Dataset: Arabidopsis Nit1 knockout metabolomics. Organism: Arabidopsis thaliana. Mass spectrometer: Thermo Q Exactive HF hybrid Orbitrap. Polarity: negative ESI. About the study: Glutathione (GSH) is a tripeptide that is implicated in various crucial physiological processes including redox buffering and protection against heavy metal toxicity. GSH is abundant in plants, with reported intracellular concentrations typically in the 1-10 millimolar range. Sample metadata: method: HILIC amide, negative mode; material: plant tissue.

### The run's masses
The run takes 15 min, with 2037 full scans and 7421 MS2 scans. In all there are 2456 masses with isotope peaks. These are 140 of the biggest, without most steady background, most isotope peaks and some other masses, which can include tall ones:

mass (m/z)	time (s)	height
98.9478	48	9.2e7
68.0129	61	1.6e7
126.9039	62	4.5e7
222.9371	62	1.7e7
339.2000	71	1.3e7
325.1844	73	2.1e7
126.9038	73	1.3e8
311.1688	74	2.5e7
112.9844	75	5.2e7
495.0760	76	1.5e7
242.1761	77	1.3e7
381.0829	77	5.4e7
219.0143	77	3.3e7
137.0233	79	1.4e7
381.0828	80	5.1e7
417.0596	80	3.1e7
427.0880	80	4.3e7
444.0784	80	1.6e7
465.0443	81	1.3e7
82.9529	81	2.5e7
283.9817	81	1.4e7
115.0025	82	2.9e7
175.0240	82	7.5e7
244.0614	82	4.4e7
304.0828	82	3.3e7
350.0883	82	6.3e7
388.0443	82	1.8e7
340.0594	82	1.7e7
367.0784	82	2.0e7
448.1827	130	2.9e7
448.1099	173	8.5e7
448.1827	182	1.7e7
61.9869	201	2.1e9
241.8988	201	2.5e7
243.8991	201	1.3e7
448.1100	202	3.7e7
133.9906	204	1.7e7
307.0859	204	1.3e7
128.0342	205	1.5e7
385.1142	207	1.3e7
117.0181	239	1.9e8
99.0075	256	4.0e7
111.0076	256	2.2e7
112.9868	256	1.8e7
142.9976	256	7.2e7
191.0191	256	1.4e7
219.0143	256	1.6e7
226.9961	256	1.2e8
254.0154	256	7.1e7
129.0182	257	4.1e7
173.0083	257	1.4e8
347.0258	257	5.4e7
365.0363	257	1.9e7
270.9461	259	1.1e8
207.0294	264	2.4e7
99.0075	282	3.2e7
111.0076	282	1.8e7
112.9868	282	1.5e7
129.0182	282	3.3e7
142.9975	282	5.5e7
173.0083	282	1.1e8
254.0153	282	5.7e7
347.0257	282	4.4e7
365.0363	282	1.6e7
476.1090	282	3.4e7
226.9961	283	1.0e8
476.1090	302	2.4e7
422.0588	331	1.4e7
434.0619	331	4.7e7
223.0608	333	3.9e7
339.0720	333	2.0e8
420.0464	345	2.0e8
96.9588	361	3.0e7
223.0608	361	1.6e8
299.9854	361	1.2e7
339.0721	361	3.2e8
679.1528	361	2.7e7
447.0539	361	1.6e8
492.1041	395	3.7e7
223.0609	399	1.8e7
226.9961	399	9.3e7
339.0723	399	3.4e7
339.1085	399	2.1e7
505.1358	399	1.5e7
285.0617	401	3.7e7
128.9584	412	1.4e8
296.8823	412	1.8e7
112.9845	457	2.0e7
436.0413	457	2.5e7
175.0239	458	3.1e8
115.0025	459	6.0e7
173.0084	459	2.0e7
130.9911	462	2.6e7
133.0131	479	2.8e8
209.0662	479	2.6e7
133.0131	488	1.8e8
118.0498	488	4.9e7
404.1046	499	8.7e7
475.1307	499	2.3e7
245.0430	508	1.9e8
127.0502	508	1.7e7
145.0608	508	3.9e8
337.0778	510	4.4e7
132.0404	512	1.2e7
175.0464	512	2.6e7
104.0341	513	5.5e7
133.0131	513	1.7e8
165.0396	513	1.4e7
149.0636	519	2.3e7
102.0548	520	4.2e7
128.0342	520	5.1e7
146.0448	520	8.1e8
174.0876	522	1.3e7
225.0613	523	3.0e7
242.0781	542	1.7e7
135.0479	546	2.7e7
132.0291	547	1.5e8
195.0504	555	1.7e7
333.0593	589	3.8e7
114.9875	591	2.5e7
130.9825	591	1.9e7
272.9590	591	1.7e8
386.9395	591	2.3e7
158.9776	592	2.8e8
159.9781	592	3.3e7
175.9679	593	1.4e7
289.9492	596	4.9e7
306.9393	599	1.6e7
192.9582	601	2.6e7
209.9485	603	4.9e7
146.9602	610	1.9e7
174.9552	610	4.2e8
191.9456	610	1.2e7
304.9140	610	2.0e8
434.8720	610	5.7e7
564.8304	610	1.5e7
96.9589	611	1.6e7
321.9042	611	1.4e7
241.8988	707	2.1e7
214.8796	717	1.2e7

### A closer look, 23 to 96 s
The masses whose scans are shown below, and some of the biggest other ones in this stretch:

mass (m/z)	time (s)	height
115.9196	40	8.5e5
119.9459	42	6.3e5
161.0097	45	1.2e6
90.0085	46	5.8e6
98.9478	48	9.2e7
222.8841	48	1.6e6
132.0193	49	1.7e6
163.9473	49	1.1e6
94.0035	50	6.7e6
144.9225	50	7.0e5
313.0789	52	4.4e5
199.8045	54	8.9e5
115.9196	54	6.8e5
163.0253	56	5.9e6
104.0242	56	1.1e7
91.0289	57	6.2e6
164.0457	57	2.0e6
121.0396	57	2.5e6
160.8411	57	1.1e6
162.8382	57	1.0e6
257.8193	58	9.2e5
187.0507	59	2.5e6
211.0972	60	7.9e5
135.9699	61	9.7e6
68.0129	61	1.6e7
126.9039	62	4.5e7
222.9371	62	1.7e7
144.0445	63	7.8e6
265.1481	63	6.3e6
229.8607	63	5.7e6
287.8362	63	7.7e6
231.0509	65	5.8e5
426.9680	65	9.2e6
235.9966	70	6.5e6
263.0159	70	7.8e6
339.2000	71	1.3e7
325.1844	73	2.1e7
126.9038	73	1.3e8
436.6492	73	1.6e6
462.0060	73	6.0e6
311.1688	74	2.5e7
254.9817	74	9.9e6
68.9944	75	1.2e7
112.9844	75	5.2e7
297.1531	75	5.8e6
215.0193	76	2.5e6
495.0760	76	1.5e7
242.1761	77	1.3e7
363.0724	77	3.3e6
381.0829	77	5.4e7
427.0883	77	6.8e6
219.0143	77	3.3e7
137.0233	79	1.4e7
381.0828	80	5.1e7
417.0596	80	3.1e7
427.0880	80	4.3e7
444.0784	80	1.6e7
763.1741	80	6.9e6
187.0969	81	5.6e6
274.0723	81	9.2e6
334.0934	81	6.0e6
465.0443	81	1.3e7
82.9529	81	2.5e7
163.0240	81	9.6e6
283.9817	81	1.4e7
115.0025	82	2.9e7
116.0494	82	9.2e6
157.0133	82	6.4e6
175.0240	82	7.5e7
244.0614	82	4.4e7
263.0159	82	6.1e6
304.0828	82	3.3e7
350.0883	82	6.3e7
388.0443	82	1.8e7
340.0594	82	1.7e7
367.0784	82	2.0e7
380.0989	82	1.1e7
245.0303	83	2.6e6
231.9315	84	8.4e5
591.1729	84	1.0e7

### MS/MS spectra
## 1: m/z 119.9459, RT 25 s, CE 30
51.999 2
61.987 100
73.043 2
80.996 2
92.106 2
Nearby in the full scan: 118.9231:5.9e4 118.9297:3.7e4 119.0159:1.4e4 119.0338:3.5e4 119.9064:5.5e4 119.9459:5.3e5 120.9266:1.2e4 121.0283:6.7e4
Reads as inorganic or metal-containing ion. Confidence 0.65.

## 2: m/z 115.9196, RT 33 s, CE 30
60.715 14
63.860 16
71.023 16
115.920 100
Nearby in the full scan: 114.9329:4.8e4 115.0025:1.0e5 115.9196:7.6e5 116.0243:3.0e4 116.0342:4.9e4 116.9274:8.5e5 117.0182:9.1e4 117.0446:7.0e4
Reads as inorganic or metal-containing ion. A better scan would help confirm this. Confidence 0.74.

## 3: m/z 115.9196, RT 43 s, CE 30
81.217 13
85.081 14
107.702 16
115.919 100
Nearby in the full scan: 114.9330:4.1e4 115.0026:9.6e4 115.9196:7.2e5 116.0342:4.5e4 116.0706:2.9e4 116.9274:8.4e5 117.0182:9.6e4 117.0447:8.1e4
Reads as inorganic or metal-containing ion. A better scan would help confirm this. Confidence 0.54.

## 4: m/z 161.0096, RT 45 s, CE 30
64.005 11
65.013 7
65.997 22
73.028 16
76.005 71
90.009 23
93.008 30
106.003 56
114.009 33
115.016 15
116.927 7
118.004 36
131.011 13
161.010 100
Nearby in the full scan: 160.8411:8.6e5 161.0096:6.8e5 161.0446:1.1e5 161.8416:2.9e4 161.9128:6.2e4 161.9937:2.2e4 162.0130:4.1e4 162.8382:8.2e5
Losses from the precursor: HNCO to 118.004. The spectrum may be mixed.

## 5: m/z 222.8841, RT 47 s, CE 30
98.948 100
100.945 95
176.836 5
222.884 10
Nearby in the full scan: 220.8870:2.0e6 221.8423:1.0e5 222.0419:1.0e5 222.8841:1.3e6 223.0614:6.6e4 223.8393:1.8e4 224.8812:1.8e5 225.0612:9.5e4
Reads as inorganic or metal-containing ion. A better scan would help confirm this. Confidence 0.78.

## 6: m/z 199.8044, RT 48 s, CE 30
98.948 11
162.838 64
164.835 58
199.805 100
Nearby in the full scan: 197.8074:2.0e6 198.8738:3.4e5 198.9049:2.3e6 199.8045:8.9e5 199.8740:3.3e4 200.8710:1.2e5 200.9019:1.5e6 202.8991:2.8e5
Reads as inorganic or metal-containing ion. A better scan would help confirm this. Confidence 0.78.

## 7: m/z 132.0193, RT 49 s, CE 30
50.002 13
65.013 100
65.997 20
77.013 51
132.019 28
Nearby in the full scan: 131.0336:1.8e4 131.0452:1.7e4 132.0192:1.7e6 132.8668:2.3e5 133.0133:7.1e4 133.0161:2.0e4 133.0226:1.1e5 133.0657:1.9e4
Best ion formula, uncertain: C6H2N3O-. Confidence 0.83.
Peak assignments:
  50.002 C3N- loss of C3H2N2O
  65.013 C3HN2- loss of C3HNO
  65.997 C3NO- loss of C3H2N2
  77.013 C4HN2- loss of C2HNO
  132.019 precursor

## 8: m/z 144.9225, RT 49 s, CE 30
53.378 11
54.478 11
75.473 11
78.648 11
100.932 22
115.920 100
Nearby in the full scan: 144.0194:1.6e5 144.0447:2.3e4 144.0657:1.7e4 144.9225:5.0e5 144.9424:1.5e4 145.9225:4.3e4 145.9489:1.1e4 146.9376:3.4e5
Reads as inorganic or metal-containing ion. Confidence 0.80.

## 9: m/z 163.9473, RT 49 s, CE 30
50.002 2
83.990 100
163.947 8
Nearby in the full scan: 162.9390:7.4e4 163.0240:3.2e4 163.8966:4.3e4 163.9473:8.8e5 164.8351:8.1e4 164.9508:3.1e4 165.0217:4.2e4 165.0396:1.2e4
Formula candidates: C3H2NO3S2- 0.66. The first would be C3H3NO3S2 as [M-H]-. Losses from the precursor: SO3 to 83.990.

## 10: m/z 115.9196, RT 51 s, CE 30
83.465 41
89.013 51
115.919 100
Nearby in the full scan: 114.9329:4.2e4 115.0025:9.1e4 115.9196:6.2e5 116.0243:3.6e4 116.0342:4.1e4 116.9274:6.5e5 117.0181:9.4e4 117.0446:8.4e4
Reads as inorganic or metal-containing ion. A better scan would help confirm this. Confidence 0.77.

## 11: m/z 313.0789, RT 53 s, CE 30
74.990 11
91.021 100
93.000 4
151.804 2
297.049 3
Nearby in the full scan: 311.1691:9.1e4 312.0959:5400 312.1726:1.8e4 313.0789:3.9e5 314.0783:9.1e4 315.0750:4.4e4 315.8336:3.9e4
Formula candidates: C11H21O6S2- 0.52. The first would be C11H22O6S2 as [M-H]-. Under C11H21O6S2-: assigned ions: 91.021 C3H7OS-, 74.990 C2H3OS-.

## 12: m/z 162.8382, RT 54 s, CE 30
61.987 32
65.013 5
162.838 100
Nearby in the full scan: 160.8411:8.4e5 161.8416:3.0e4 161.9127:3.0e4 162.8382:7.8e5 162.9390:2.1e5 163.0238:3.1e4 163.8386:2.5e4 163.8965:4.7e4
Reads as inorganic or metal-containing ion. A better scan would help confirm this. Confidence 0.78.

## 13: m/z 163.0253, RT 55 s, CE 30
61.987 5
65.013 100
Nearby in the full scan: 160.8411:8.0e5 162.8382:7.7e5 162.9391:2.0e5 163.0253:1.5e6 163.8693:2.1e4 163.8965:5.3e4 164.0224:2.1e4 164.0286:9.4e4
Best ion formula, uncertain: C5H7O6-. This ion alone may not settle the call. Some main peaks are unassigned, so the spectrum may be mixed.

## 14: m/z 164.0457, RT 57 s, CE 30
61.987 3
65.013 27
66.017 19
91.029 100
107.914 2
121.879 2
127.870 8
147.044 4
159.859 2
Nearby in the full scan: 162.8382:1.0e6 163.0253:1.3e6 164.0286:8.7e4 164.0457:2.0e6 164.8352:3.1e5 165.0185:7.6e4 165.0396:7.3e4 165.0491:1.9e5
Best ion formula, uncertain: C7H6N3O2-. This ion alone may not settle the call. Confidence 0.79.
Peak assignments:
  65.013 C3HN2- loss of C4H5NO2
  91.029 C5H3N2- loss of C2H3NO2

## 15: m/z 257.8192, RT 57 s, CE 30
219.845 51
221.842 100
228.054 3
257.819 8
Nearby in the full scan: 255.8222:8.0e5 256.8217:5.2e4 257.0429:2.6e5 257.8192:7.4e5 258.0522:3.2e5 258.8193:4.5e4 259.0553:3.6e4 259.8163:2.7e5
Reads as inorganic or metal-containing ion. Confidence 0.80.

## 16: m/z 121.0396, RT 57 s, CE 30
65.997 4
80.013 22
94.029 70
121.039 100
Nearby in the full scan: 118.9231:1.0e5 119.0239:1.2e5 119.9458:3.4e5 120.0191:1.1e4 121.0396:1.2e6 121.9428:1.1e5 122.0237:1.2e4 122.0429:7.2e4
Likely formula C6H6N2O ([M-H]-, ion C6H5N2O-). Confidence 0.87.
Peak assignments:
  65.997 C3NO- loss of C3H5N
  80.013 C4H2NO- loss of C2H3N
  94.029 C5H4NO- loss of HCN
  121.039 precursor

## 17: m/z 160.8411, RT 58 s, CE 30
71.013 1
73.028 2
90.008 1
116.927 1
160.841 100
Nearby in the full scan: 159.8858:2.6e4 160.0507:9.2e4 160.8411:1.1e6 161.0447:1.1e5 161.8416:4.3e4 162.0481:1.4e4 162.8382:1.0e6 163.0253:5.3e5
Reads as inorganic or metal-containing ion. A better scan would help confirm this. Confidence 0.78.

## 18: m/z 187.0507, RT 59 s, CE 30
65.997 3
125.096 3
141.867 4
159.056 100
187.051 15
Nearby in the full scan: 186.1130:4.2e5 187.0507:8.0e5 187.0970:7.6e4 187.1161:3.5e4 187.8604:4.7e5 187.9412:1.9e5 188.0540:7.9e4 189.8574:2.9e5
Best ion formula, uncertain: C10H7N2O2-. Confidence 0.73.
Peak assignments:
  159.056 C9H7N2O- loss of CO
  187.051 precursor

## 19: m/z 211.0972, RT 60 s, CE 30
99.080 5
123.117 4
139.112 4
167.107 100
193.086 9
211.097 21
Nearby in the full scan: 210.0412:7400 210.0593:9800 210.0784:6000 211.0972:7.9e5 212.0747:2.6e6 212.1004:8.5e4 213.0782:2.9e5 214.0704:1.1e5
Best ion formula, uncertain: C11H15O4-. Confidence 0.63.
Chance of each structure for C11H16O4 [M-H]-:
  Methylenolactocin, C=C1C(=O)OC(CCCCC)C1C(=O)O (16%)
  4-pentyl-3,3a,4,6a-tetrahydrofuro[2,3-c]furan-2,6-dione, CCCCCC1OC(=O)C2OC(=O)CC12 (7%)
  not listed (77%)
Peak assignments:
  99.080 C6H11O-
  167.107 C10H15O2- loss of CO2
  193.086 C11H13O3- loss of H2O
  211.097 precursor

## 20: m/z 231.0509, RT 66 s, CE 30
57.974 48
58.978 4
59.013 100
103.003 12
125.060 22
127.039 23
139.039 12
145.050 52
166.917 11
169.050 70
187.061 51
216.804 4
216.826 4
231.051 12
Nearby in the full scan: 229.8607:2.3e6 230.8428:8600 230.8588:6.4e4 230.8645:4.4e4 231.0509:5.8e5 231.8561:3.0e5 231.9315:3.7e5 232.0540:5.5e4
Likely formula C9H12O7 ([M-H]-, ion C9H11O7-). Confidence 0.85.
Chance of each structure for C9H12O7 [M-H]-:
  3-hydroxy-5-oxooxocane-2,3-dicarboxylic acid, O=C1CCCOC(C(=O)O)C(O)(C(=O)O)C1 (6%)
  O=C(O)CCCCC(=O)OC(=O)CC(=O)O (in silico) (4%)
  not listed (90%)
Peak assignments:
  59.013 C2H3O2-
  103.003 C3H3O4-
  125.060 C7H9O2-
  127.039 C6H7O3-
  139.039 C7H7O3- loss of C2H4O4
  145.050 C6H9O4- loss of C3H2O3
  169.050 C8H9O4- loss of CH2O3
  187.061 C8H11O5- loss of CO2
  231.051 precursor

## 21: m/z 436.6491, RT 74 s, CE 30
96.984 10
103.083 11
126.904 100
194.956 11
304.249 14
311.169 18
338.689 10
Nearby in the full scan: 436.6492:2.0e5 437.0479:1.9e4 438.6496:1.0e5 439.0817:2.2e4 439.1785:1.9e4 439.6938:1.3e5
Reads as inorganic or metal-containing ion. Confidence 0.65.

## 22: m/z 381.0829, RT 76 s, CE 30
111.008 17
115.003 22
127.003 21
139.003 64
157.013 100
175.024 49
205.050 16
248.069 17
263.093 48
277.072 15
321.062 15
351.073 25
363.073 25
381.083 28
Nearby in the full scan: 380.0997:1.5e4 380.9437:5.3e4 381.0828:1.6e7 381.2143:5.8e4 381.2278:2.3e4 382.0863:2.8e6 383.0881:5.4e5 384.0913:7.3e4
The ion is C17H17O10-. Confidence 0.99.
Peak assignments:
  111.008 C5H3O3-
  115.003 C4H3O4-
  127.003 C5H3O4-
  157.013 C6H5O5-
  175.024 C6H7O6-
  381.083 precursor

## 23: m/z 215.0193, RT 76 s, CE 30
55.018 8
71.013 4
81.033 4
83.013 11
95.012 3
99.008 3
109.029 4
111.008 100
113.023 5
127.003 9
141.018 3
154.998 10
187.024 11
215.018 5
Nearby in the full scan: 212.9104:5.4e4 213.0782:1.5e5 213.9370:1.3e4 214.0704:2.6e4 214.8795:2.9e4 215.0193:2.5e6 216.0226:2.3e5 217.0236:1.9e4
The ion is C8H7O7-. Confidence 0.94.
Peak assignments:
  55.018 C3H3O-
  71.013 C3H3O2-
  81.033 C5H5O-
  83.013 C4H3O2-
  109.029 C6H5O2-
  111.008 C5H3O3-
  113.023 C5H5O3-
  127.003 C5H3O4- loss of C3H4O3
  187.024 C7H7O6- loss of CO
  215.018 precursor

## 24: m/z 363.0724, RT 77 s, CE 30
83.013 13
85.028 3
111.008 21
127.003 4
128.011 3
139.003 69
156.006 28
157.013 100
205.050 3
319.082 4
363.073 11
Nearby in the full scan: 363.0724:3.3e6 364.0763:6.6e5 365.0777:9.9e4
Elutes with scan 22, and the two masses fit one molecule, C17H18O10, as [M-H]- there and [M-H-H2O]- here. That would make the ion C17H15O9-.
Chance of each structure for C17H16O9 [M-H]-:
  COc1cc(C=CC(=O)Oc2cc(O)c(O)c(O)c2O)cc(OC)c1O (in silico) (7%)
  COc1cc(C=CC(=O)Oc2c(O)cc(O)c(O)c2O)cc(OC)c1O (in silico) (6%)
  COc1cc(C=CC(=O)Oc2coc(CO)c(O)c2=O)cc(OC)c1O (in silico) (4%)
  not listed (83%)
Peak assignments:
  83.013 C4H3O2-
  111.008 C5H3O3-
  156.006 C6H4O5-•
  157.013 C6H5O5-
  363.073 precursor

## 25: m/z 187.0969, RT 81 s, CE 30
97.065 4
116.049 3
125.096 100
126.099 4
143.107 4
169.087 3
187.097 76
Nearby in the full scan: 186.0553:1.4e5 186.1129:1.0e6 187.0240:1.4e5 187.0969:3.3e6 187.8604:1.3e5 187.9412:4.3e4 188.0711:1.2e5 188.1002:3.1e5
Likely formula C9H16O4 ([M-H]-, ion C9H15O4-). Confidence 0.88.
Chance of each structure for C9H16O4 [M-H]-:
  Azelaic acid, O=C(O)CCCCCCCC(=O)O (29%)
  not listed (71%)
Peak assignments:
  97.065 C6H9O- loss of C3H6O3
  125.096 C8H13O- loss of CH2O3
  187.097 precursor

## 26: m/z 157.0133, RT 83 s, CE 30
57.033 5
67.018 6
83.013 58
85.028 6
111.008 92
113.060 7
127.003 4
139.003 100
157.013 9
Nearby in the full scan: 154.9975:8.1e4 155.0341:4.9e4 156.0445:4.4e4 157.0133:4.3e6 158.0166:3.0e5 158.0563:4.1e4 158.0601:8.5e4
The ion is C6H5O5-. Confidence 0.95.
Peak assignments:
  57.033 C3H5O- loss of C3O4
  67.018 C4H3O- loss of C2H2O4
  83.013 C4H3O2- loss of C2H2O3
  85.028 C4H5O2- loss of C2O3
  111.008 C5H3O3- loss of CH2O2
  127.003 C5H3O4- loss of CH2O
  157.013 precursor

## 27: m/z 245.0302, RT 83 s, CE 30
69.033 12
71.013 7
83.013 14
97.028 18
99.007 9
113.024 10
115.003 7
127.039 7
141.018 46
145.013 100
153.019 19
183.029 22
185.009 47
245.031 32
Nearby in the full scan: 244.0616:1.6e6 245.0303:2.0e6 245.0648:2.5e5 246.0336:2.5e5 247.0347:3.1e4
The ion is C9H9O8-. Confidence 0.99.
Peak assignments:
  69.033 C4H5O-
  71.013 C3H3O2-
  83.013 C4H3O2-
  97.028 C5H5O2-
  99.007 C4H3O3-
  113.024 C5H5O3-
  115.003 C4H3O4-
  127.039 C6H7O3-
  141.018 C6H5O4-
  145.013 C5H5O5-
  153.019 C7H5O4- loss of C2H4O4
  183.029 C8H7O5- loss of CH2O3
  185.009 C7H5O6- loss of C2H4O2
  245.031 precursor

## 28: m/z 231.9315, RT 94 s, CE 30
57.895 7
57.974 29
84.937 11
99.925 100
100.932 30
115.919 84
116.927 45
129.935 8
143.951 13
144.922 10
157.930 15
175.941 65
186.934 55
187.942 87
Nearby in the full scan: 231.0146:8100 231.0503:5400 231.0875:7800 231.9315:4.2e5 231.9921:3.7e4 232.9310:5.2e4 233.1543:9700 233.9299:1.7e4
Reads as inorganic or metal-containing ion. Confidence 0.80.

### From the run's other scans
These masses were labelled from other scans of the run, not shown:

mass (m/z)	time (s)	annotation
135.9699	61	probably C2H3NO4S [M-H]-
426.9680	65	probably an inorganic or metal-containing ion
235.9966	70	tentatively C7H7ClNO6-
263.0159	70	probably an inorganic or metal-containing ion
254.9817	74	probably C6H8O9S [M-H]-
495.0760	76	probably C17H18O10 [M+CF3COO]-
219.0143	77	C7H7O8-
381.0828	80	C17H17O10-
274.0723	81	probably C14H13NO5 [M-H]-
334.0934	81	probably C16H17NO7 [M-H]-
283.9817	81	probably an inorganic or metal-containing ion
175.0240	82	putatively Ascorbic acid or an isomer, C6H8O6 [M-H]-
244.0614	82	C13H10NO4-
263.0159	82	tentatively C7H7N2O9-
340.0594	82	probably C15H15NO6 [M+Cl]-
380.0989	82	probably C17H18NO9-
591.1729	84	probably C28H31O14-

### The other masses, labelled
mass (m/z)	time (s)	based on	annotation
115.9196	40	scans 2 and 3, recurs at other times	probably an inorganic or metal-containing ion (perhaps background, or a peak's tail)
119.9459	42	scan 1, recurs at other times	probably an inorganic or metal-containing ion (perhaps background, or a peak's tail)
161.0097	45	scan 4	unlabelled
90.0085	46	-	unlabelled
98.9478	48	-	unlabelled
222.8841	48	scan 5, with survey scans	probably an isotope peak of 220.8870
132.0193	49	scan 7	tentatively C6H2N3O-
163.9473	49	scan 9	unlabelled
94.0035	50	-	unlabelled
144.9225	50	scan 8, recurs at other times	probably an inorganic or metal-containing ion (perhaps background, or a peak's tail)
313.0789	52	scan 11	unlabelled
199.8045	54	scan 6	probably an inorganic or metal-containing ion
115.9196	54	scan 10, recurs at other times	probably an inorganic or metal-containing ion (perhaps background, or a peak's tail)
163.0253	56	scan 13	tentatively C5H7O6- (the spectrum may be mixed)
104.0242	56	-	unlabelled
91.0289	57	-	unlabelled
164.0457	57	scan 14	tentatively C7H6N3O2-
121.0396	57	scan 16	probably C6H6N2O [M-H]-
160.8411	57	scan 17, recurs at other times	probably an inorganic or metal-containing ion (perhaps background, or a peak's tail)
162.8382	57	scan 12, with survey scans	probably an isotope peak of 160.8411
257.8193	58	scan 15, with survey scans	probably an isotope peak of 255.8223
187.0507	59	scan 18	tentatively C10H7N2O2-
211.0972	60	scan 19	tentatively C11H15O4-
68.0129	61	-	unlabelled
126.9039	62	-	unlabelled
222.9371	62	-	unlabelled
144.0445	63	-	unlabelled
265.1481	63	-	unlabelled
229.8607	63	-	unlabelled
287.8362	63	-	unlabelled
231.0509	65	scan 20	probably C9H12O7 [M-H]-
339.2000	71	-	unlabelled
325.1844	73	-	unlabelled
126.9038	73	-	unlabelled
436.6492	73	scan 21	probably an inorganic or metal-containing ion
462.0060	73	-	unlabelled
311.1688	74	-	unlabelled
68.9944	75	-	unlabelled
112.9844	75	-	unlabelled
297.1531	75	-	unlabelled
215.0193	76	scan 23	C8H7O7-
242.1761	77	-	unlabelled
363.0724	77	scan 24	probably C17H16O9 [M-H]-
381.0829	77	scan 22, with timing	probably [M-H]- of the molecule that gives 495.0760 (C17H18O10)
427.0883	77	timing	probably [M+HCOO]- of the molecule that gives 495.0760 (C17H18O10)
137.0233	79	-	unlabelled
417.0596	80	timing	probably [M+Cl]- of the molecule that gives 381.0828 (C17H18O10)
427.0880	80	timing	probably [M+HCOO]- of the molecule that gives 381.0828 (C17H18O10)
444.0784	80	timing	probably [M+NO3]- of the molecule that gives 381.0828 (C17H18O10)
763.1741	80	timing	probably [2M-H]- of the molecule that gives 381.0828 (C17H18O10)
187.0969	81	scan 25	probably C9H16O4 [M-H]-
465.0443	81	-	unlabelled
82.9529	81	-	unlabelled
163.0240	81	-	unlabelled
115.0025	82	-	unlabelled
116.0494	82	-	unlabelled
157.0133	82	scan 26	C6H5O5-
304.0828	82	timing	probably [M-H]- of the molecule that gives 340.0594 (C15H15NO6)
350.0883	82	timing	probably [M+HCOO]- of the molecule that gives 340.0594 (C15H15NO6)
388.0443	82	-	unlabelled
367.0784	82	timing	probably [M+NO3]- of the molecule that gives 340.0594 (C15H15NO6)
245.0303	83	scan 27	C9H9O8-
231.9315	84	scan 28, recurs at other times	probably an inorganic or metal-containing ion (perhaps background, or a peak's tail)

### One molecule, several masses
- At 76 s, 3 masses probably come from one molecule, C17H18O10: 495.0760 [M+CF3COO]-, 381.0829 [M-H]- and 427.0883 [M+HCOO]-.
- At 80 s, 5 masses probably come from one molecule, C17H18O10: 381.0828 [M-H]-, 427.0880 [M+HCOO]-, 417.0596 [M+Cl]-, 444.0784 [M+NO3]- and 763.1741 [2M-H]-.
- At 82 s, 4 masses probably come from one molecule, C15H15NO6: 340.0594 [M+Cl]-, 304.0828 [M-H]-, 350.0883 [M+HCOO]- and 367.0784 [M+NO3]-.